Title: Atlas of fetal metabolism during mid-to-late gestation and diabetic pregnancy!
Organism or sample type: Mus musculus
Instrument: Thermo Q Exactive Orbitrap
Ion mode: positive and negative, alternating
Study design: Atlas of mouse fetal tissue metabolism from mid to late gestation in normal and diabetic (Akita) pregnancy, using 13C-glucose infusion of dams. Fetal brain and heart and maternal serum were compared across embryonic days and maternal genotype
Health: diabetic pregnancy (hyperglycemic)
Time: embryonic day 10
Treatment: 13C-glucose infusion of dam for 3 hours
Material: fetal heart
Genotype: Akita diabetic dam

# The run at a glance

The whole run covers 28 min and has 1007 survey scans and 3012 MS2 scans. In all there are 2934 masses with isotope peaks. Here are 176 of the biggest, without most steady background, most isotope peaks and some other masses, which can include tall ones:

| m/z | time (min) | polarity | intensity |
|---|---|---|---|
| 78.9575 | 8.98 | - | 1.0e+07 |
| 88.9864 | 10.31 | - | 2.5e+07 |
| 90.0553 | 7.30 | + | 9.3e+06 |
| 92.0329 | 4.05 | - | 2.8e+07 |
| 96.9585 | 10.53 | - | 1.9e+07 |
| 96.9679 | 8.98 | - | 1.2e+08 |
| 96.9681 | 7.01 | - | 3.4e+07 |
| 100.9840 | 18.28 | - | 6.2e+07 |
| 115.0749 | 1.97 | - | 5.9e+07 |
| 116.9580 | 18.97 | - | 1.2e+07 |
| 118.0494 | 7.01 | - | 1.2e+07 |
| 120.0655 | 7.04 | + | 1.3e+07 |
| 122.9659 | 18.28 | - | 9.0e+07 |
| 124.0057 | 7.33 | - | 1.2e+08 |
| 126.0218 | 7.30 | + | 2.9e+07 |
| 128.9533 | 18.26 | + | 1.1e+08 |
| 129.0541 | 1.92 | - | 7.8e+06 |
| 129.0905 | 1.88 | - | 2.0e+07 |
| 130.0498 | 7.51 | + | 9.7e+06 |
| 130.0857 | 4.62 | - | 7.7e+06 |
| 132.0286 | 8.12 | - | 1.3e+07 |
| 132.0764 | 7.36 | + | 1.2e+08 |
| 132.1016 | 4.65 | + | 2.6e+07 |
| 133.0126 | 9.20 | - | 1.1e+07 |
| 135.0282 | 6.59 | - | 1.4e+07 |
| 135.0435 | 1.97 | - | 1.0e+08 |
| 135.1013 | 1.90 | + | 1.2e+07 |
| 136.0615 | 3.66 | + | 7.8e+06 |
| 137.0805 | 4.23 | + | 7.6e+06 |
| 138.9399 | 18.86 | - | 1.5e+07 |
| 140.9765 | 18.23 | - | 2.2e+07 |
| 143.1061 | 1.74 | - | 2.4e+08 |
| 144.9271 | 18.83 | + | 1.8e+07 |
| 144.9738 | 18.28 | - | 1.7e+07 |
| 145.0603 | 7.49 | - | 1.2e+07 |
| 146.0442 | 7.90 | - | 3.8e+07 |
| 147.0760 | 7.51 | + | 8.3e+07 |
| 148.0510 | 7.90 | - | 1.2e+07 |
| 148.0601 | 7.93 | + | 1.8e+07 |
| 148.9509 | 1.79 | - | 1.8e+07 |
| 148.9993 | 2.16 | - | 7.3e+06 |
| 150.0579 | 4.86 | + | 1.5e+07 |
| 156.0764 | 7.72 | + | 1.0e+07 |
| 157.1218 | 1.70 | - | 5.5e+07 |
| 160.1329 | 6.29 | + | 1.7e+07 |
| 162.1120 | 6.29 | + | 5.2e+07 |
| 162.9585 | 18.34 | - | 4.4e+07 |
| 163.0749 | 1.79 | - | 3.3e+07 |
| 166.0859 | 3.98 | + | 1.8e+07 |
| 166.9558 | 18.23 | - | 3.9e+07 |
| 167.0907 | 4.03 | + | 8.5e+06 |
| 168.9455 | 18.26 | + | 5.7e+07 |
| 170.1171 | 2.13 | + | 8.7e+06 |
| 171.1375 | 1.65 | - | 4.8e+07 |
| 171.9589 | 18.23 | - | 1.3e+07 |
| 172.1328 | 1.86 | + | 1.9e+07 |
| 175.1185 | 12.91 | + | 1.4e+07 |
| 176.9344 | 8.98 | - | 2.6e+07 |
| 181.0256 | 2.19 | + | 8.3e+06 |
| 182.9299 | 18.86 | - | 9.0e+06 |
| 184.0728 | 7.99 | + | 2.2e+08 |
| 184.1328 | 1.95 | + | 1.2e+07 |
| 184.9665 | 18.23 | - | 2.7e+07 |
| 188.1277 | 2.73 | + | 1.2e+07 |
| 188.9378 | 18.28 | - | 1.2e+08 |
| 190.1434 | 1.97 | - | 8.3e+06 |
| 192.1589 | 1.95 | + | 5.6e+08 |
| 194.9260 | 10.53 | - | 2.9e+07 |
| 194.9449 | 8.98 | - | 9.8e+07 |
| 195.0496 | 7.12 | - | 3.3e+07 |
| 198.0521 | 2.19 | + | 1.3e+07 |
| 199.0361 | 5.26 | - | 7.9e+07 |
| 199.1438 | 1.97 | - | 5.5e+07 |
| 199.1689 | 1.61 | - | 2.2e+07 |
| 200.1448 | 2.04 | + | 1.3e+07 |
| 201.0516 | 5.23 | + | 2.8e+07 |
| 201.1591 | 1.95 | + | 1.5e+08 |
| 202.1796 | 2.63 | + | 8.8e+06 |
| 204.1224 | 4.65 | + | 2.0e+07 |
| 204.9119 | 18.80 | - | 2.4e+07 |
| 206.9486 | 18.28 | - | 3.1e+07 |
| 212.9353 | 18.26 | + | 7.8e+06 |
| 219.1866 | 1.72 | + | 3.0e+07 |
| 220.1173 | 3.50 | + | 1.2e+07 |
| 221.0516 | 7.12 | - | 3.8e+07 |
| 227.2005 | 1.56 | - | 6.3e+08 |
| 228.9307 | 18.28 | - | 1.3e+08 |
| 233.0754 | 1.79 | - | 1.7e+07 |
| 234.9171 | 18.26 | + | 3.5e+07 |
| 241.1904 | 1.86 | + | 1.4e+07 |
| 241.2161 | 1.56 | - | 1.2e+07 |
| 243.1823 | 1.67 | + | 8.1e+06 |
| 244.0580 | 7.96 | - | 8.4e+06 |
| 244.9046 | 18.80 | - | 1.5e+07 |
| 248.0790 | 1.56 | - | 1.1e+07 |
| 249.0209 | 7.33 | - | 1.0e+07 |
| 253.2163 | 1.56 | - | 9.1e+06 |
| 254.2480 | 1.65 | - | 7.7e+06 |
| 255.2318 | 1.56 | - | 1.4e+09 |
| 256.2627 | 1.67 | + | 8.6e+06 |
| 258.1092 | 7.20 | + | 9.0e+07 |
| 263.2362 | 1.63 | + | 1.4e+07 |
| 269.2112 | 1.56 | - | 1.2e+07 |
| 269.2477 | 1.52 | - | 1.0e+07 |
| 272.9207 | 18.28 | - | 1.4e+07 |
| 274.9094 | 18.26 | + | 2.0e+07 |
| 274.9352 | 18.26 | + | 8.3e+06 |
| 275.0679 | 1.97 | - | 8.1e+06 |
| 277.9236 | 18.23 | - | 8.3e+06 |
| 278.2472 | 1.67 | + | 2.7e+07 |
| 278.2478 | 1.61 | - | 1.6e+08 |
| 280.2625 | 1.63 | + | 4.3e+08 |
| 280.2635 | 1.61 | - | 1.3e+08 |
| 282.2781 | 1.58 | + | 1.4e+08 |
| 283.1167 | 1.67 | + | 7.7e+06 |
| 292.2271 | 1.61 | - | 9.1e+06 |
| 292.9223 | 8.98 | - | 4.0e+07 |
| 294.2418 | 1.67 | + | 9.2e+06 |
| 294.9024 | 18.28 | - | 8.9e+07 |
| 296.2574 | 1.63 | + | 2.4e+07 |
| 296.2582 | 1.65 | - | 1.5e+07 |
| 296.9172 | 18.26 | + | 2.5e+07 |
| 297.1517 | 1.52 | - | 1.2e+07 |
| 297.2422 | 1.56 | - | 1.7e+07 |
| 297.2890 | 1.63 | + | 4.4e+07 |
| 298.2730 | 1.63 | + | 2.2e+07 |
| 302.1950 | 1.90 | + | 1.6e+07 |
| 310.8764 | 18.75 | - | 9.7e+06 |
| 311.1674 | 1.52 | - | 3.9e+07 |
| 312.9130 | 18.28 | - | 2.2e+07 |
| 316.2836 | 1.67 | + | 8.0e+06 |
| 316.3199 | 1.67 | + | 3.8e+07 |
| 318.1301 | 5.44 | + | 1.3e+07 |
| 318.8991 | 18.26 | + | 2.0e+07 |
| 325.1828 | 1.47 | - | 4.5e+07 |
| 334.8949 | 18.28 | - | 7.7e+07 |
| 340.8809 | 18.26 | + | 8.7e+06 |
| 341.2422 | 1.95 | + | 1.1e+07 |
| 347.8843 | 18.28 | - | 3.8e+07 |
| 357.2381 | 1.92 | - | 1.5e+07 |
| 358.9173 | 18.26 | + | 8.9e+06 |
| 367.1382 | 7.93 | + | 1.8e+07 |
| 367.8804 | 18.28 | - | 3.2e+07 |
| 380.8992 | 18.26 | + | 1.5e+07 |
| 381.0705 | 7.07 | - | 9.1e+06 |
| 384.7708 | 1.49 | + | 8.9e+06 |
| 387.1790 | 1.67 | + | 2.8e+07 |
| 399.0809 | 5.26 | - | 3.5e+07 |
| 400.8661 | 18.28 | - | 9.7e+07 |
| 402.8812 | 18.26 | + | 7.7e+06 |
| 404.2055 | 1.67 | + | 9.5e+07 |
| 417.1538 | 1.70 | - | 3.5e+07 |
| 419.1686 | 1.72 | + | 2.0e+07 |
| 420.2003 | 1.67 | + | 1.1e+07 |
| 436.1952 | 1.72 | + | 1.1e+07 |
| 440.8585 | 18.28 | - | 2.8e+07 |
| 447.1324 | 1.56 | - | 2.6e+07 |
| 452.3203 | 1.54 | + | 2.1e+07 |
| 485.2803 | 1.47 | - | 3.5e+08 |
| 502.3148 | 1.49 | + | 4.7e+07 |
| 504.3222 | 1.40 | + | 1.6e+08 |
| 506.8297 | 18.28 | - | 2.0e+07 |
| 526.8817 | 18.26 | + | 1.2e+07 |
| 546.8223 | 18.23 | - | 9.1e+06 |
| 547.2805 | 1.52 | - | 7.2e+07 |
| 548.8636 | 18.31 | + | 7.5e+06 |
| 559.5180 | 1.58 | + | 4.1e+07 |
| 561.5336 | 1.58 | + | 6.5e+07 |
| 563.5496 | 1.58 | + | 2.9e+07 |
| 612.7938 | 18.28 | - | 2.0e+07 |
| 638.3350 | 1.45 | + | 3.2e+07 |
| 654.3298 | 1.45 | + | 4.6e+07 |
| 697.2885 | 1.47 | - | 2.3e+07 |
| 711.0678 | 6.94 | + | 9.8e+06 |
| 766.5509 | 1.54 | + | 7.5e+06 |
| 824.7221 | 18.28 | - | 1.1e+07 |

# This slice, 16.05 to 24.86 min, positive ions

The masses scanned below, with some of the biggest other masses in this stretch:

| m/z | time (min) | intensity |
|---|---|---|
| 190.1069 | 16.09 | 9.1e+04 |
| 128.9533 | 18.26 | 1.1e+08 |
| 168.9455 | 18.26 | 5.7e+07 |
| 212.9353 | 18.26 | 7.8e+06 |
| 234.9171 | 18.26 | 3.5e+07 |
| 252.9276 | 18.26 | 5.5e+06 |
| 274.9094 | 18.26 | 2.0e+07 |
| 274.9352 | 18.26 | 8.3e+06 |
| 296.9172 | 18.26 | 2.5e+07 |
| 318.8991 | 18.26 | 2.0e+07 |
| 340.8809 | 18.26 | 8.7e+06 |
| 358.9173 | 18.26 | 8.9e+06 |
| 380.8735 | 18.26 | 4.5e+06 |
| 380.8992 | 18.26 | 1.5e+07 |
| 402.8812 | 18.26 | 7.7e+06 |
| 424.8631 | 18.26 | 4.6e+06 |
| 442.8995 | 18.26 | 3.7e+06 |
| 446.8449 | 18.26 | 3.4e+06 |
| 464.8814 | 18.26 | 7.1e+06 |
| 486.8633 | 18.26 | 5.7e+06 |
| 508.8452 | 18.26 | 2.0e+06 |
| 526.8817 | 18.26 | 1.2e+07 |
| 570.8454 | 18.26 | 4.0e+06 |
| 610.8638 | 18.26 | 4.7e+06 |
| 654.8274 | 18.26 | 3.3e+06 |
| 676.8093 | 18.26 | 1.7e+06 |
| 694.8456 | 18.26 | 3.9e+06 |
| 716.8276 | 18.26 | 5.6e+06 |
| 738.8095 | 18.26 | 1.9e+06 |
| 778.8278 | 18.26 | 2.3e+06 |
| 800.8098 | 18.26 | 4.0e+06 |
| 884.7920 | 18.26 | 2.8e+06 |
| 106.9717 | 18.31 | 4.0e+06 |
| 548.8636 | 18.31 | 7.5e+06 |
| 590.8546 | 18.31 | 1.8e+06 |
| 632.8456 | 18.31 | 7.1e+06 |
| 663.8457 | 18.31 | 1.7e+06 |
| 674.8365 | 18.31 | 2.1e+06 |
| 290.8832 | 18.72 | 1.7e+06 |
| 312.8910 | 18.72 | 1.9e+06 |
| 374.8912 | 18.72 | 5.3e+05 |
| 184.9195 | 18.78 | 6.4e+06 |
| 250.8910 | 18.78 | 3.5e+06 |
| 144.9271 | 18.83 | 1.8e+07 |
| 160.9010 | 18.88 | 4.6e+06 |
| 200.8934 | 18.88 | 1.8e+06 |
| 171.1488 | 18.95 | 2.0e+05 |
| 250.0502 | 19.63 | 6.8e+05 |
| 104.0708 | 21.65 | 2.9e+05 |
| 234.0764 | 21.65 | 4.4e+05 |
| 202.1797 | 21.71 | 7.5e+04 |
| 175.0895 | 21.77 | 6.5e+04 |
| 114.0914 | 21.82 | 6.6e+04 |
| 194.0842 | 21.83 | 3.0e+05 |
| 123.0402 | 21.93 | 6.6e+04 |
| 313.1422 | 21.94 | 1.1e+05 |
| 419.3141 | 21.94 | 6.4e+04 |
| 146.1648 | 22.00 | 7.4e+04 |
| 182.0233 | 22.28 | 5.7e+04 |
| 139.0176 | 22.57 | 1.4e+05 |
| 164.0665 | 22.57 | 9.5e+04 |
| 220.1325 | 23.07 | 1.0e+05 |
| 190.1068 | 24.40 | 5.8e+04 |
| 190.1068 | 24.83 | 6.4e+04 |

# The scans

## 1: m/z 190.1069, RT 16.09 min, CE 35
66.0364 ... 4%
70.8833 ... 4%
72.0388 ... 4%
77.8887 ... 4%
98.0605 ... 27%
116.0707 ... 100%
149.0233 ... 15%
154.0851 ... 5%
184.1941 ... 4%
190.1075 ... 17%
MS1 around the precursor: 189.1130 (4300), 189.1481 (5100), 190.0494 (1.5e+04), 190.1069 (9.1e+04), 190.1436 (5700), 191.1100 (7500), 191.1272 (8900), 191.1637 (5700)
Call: Composition C8H16NO4+; not identified further. A better scan would help confirm this. Confidence 0.98.
Annotated peaks: 98.0605 C5H8NO+ (loss of C3H8O3) | 116.0707 C5H10NO2+ (loss of C3H6O2) | 190.1075 precursor

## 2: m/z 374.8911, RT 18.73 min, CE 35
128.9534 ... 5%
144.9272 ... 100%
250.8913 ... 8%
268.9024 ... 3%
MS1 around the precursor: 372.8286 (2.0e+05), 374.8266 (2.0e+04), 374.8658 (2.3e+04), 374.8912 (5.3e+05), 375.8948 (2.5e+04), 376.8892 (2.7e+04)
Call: Likely inorganic or metal-containing ion. Confidence 0.80.

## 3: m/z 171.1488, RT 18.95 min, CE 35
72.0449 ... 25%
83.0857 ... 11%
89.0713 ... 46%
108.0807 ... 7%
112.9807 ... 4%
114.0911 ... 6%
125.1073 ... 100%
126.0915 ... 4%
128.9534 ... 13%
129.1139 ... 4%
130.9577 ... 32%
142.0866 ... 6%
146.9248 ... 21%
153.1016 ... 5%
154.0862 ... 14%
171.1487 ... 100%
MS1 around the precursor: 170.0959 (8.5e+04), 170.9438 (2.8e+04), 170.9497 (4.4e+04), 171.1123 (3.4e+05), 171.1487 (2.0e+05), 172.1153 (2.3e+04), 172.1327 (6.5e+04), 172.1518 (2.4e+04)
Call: C9H19N2O+; most likely C9H18N2O as [M+H]+. No structure assigned. Confidence 0.93.
Chance of each structure for C9H18N2O [M+H]+: 3-Cyclohexyl-1,1-dimethylurea, CN(C)C(=O)NC1CCCCC1 (0.21) | other (0.79)
Annotated peaks: 72.0449 C3H6NO+ (loss of C6H13N) | 83.0857 C6H11+ (loss of C3H8N2O) | 89.0713 C3H9N2O+ (loss of C6H10) | 108.0807 C7H10N+ | 114.0911 C6H12NO+ (loss of C3H7N) | 125.1073 C7H13N2+ (loss of C2H6O) | 171.1487 precursor

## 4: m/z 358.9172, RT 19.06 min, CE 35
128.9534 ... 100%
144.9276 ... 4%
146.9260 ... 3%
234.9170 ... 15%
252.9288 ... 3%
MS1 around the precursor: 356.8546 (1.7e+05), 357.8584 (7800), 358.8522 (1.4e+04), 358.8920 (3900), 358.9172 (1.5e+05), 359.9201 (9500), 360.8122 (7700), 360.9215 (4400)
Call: Likely inorganic or metal-containing ion. Confidence 0.80.

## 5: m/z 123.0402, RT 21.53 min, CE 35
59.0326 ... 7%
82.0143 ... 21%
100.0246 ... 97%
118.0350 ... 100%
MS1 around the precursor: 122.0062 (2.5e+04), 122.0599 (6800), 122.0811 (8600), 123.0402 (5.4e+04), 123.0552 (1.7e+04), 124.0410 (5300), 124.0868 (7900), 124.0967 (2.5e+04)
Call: Probably not a sample metabolite as such: magnesium adduct ion, MgC4H7N2O+. Confidence 0.90.

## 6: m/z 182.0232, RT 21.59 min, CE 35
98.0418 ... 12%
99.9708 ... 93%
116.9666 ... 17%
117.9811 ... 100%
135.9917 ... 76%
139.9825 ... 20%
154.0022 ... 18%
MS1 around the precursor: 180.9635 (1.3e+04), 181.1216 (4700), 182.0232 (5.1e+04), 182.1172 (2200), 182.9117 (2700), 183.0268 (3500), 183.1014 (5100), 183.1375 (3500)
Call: Likely inorganic or metal-containing ion. Confidence 0.80.

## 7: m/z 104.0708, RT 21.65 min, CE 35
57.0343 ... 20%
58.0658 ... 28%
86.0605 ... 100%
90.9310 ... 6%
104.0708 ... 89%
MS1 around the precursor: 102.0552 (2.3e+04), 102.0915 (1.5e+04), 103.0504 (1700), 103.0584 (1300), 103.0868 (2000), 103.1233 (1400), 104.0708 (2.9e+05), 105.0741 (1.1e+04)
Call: [M+H]+ of C4H9NO2; best candidate, uncertain: 3-aminoisobutanoic acid, CC(CN)C(=O)O. Confidence 0.62.
Chance of each structure for C4H9NO2 [M+H]+: 3-aminoisobutanoic acid, CC(CN)C(=O)O (0.62) | other (0.38)
Annotated peaks: 57.0343 C3H5O+ (loss of CH5NO) | 58.0658 C3H8N+ (loss of CH2O2) | 86.0605 C4H8NO+ (loss of H2O) | 104.0708 precursor

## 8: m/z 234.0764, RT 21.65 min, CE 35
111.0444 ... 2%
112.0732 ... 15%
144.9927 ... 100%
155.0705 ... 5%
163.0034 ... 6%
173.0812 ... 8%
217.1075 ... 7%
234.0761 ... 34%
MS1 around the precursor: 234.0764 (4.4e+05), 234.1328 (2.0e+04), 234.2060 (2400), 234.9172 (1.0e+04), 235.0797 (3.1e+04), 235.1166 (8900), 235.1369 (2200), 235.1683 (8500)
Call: [M+Na]+ of C7H17NO4S; best candidate, uncertain: C[N+](C)(CCO)CCCS(=O)(=O)[O-]. Confidence 0.59. Likely class: Organic sulfonic acids and derivatives.
Chance of each structure for C7H17NO4S [M+Na]+: C[N+](C)(CCO)CCCS(=O)(=O)[O-] (0.59) | other (0.41)
Annotated peaks: 112.0732 C4H11NNaO+ | 144.9927 C3H6NaO3S+ (loss of C4H11NO) | 163.0034 C3H8NaO4S+ (loss of C4H9N) | 234.0761 precursor

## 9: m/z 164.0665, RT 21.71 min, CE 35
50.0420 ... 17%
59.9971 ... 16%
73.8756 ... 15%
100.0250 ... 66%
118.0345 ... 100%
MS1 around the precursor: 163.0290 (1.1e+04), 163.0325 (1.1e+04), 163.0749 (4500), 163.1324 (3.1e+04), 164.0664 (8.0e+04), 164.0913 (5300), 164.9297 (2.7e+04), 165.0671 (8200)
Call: Probably not a sample metabolite as such: magnesium adduct ion, MgC6H10N3O+. A better scan would help confirm this. Confidence 0.85.

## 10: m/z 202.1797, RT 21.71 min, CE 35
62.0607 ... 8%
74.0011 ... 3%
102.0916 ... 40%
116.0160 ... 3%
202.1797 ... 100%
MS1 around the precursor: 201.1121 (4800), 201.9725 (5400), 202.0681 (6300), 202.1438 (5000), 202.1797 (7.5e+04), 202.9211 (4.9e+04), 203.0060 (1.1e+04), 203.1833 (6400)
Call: [M+H]+ of C11H23NO2, probably 4-Hydroxy-1-(2-hydroxyethyl)-2,2,6,6-tetramethylpiperidine, CC1(C)CC(O)CC(C)(C)N1CCO. Confidence 0.77.
Chance of each structure for C11H23NO2 [M+H]+: 4-Hydroxy-1-(2-hydroxyethyl)-2,2,6,6-tetramethylpiperidine, CC1(C)CC(O)CC(C)(C)N1CCO (0.77) | other (0.23)
Annotated peaks: 62.0607 C2H8NO+ | 102.0916 C5H12NO+ | 202.1797 precursor

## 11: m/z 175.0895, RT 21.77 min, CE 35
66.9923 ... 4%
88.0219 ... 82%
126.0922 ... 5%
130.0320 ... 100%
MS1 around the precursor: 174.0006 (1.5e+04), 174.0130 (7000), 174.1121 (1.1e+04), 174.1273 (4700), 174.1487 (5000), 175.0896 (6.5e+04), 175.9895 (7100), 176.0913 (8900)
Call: Best ion formula, uncertain: C7H15N2OS+. Confidence 0.69.
Annotated peaks: 88.0219 C3H6NS+ (loss of C4H9NO) | 126.0922 C7H12NO+ (loss of H3NS) | 130.0320 C5H8NOS+ (loss of C2H7N)

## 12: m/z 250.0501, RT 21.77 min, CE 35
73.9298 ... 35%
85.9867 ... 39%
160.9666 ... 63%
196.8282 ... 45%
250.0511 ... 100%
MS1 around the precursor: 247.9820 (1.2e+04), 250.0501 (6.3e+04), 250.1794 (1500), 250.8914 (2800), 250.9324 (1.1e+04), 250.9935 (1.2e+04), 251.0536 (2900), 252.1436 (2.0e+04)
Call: Composition C7H17KNO4S+; not identified further. Another ion of the same compound would help confirm this.

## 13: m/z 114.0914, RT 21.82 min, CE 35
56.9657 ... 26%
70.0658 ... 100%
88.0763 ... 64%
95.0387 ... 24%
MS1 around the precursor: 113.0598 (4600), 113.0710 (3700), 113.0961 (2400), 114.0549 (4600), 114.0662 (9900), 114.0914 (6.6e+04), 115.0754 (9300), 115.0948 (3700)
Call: Composition C6H12NO+; not identified further. Confidence 0.98.
Annotated peaks: 70.0658 C4H8N+ (loss of C2H4O) | 88.0763 C4H10NO+ (loss of C2H2)

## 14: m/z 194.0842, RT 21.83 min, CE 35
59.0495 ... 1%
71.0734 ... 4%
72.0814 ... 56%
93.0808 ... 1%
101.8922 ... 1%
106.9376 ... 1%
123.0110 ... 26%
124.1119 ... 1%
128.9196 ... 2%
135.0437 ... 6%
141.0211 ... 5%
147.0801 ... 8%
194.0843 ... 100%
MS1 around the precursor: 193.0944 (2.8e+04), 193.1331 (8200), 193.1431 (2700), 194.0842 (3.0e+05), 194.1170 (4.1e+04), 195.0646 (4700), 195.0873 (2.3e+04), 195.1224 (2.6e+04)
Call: Best ion formula, uncertain: C7H16NO3S+. Confidence 0.77.
Annotated peaks: 72.0814 C4H10N+ | 123.0110 C3H7O3S+ (loss of C4H9N) | 194.0843 precursor

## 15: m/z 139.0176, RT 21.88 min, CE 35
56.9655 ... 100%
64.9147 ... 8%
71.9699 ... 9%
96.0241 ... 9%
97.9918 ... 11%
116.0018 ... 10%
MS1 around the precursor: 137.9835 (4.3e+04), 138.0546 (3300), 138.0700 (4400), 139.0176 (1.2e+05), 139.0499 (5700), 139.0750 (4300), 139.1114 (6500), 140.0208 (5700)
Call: Probably not a sample metabolite as such: calcium adduct ion, CaC4H7N2O+. A better scan would help confirm this. Confidence 0.90.

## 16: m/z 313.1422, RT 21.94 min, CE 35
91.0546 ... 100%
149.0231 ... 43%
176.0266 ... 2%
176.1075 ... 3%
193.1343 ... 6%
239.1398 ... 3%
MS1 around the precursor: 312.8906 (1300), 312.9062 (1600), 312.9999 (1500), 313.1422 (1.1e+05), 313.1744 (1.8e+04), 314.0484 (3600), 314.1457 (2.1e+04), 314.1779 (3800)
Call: [M+H]+ of C19H20O4; probably Benzyl butyl phthalate, CCCCOC(=O)c1ccccc1C(=O)OCc1ccccc1 or a near isomer. Confidence 0.86. Likely class: Benzene and substituted derivatives.
Annotated peaks: 91.0546 C7H7+ | 149.0231 C8H5O3+

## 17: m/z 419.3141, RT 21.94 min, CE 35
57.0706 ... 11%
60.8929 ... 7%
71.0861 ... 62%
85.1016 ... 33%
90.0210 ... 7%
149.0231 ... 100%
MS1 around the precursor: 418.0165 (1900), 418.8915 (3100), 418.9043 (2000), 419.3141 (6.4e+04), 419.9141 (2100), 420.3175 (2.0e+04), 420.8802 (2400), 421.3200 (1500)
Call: Ranked ion formulas (unconfirmed): C26H43O4+ 0.88. Assuming C26H43O4+: fragments: 149.0231 C8H5O3+, 85.1016 C6H13+, 71.0861 C5H11+, 57.0706 C4H9+. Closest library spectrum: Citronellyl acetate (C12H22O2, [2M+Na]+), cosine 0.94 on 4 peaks; too weak to name it.

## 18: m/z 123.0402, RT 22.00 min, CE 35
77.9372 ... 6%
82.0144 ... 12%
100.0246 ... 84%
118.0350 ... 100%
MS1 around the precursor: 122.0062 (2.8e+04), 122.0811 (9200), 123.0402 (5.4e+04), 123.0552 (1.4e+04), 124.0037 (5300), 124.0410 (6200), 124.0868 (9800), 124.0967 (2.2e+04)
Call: Probably not a sample metabolite as such: magnesium adduct ion, MgC4H7N2O+. Confidence 0.90.

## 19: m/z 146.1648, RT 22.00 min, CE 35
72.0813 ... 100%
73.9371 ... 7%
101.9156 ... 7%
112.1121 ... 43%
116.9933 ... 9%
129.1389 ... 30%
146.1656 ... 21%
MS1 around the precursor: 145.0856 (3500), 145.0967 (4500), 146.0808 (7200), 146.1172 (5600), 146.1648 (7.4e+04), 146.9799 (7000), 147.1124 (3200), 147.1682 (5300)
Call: [M+H]+ of C7H19N3; probably spermidine, NCCCCNCCCN or a near isomer. Confidence 0.89.
Chance of each structure for C7H19N3 [M+H]+: spermidine, NCCCCNCCCN (0.44) | other (0.56)
Annotated peaks: 72.0813 C4H10N+ (loss of C3H10N2) | 129.1389 C7H17N2+ (loss of NH3) | 146.1656 precursor

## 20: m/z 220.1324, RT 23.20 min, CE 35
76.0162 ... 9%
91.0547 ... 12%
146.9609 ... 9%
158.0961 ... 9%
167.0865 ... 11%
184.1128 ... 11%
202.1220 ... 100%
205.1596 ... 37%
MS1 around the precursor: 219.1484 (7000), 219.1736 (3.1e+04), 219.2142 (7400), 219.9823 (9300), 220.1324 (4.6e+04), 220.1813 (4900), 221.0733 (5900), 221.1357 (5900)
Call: Best ion formula, uncertain: C13H18NO2+. Confidence 0.90.
Chance of each structure for C13H17NO2 [M+H]+: 7-(1-hydroxyethyl)-3,3,5-trimethyl-1H-indol-2-one, Cc1cc(C(C)O)c2c(c1)C(C)(C)C(=O)N2 (0.11) | 1-[(2S)-pyrrolidin-2-yl]-3,4-dihydroisochromen-1-ol, OC1(C2CCCN2)OCCc2ccccc21 (0.07) | 10-oxido-1,2,3,4,5,6,7,8-octahydroacridin-10-ium-4-ol, [O-][n+]1c2c(cc3c1C(O)CCC3)CCCC2 (0.03) | other (0.79)
Annotated peaks: 91.0547 C7H7+ | 158.0961 C11H12N+ (loss of C2H6O2) | 167.0865 C13H11+ (loss of 2 H2O + NH3) | 184.1128 C13H14N+ (loss of 2 H2O) | 202.1220 C13H16NO+ (loss of H2O)

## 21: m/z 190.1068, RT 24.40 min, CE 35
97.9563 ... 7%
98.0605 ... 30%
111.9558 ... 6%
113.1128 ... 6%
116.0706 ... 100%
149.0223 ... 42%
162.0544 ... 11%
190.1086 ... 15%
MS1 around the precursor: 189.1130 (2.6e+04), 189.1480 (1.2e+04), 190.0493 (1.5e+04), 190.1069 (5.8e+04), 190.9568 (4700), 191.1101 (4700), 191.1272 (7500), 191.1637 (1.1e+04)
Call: Composition C8H16NO4+; not identified further. A better scan would help confirm this. Confidence 0.98.
Annotated peaks: 98.0605 C5H8NO+ (loss of C3H8O3) | 116.0706 C5H10NO2+ (loss of C3H6O2) | 190.1086 precursor

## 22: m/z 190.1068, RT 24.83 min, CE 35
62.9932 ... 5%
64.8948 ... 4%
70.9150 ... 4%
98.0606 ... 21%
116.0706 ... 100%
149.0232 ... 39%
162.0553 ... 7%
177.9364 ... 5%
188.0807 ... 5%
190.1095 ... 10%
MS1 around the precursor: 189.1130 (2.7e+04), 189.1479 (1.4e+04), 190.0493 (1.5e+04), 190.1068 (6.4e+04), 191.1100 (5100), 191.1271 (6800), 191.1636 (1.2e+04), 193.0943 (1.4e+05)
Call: Composition C8H16NO4+; not identified further. A better scan would help confirm this. Confidence 0.98.
Annotated peaks: 98.0606 C5H8NO+ (loss of C3H8O3) | 116.0706 C5H10NO2+ (loss of C3H6O2) | 190.1095 precursor

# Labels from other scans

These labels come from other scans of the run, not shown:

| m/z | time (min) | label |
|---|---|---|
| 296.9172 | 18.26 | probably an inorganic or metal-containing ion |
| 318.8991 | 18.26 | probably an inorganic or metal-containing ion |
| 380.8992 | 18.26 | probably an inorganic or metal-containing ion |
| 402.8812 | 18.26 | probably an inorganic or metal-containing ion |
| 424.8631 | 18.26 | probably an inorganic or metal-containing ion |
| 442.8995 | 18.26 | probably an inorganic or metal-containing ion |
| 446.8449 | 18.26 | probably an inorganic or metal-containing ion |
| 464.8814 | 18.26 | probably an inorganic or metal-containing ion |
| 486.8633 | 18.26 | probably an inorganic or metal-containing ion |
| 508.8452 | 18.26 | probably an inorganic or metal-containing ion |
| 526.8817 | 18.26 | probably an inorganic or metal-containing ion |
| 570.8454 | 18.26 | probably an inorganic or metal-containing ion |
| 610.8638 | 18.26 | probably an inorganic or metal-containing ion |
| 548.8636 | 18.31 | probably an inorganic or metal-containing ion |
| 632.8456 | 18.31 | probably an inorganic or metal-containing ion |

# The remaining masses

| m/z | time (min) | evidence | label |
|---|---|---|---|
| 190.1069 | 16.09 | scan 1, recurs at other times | probably C8H16NO4+ (perhaps background, or a peak's tail) |
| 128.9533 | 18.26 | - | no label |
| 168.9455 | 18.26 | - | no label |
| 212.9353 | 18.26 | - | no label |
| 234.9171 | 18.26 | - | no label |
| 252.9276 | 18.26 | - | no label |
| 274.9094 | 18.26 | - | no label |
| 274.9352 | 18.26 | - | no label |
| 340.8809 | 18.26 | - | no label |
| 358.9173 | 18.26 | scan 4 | probably an inorganic or metal-containing ion |
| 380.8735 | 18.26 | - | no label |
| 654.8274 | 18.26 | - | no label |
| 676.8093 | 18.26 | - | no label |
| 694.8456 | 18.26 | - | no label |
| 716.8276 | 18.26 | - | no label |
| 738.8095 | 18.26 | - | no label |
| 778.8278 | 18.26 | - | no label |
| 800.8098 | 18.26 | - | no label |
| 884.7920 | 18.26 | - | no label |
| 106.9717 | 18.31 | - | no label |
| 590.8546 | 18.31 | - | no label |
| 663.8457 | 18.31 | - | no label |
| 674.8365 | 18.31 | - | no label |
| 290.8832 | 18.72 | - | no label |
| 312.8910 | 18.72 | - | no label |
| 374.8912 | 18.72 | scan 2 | probably an inorganic or metal-containing ion |
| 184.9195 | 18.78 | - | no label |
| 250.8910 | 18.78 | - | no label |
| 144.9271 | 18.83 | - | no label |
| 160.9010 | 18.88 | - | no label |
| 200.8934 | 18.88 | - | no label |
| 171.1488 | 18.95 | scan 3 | probably C9H18N2O [M+H]+ |
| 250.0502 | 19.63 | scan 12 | probably C7H17KNO4S+ |
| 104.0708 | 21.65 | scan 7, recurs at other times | tentatively 3-aminoisobutanoic acid, C4H9NO2 [M+H]+ (perhaps background, or a peak's tail) |
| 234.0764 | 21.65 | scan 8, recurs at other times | tentatively C[N+](C)(CCO)CCCS(=O)(=O)[O-], C7H17NO4S [M+Na]+, usually a lab contaminant (perhaps background, or a peak's tail) |
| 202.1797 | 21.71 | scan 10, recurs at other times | likely 4-Hydroxy-1-(2-hydroxyethyl)-2,2,6,6-tetramethylpiperidine, C11H23NO2 [M+H]+, usually a lab contaminant (perhaps background, or a peak's tail) |
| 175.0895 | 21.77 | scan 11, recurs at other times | tentatively C7H15N2OS+ (perhaps background, or a peak's tail) |
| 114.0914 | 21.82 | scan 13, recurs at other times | C6H12NO+ (perhaps background, or a peak's tail) |
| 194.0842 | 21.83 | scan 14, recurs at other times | tentatively C7H16NO3S+ (perhaps background, or a peak's tail) |
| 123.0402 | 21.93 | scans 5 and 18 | probably a magnesium adduct ion |
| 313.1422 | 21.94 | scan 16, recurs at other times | likely Benzyl butyl phthalate or an isomer, C19H20O4 [M+H]+, usually a lab contaminant (perhaps background, or a peak's tail) |
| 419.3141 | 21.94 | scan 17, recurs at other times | no label (perhaps background, or a peak's tail) |
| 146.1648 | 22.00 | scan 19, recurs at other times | likely spermidine or an isomer, C7H19N3 [M+H]+ (perhaps background, or a peak's tail) |
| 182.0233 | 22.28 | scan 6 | probably an inorganic or metal-containing ion |
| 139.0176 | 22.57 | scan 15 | probably a calcium adduct ion |
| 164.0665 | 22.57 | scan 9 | probably a magnesium adduct ion |
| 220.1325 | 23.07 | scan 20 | tentatively C13H18NO2+ |
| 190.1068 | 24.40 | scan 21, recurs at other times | probably C8H16NO4+ (perhaps background, or a peak's tail) |
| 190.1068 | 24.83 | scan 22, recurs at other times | probably C8H16NO4+ (perhaps background, or a peak's tail) |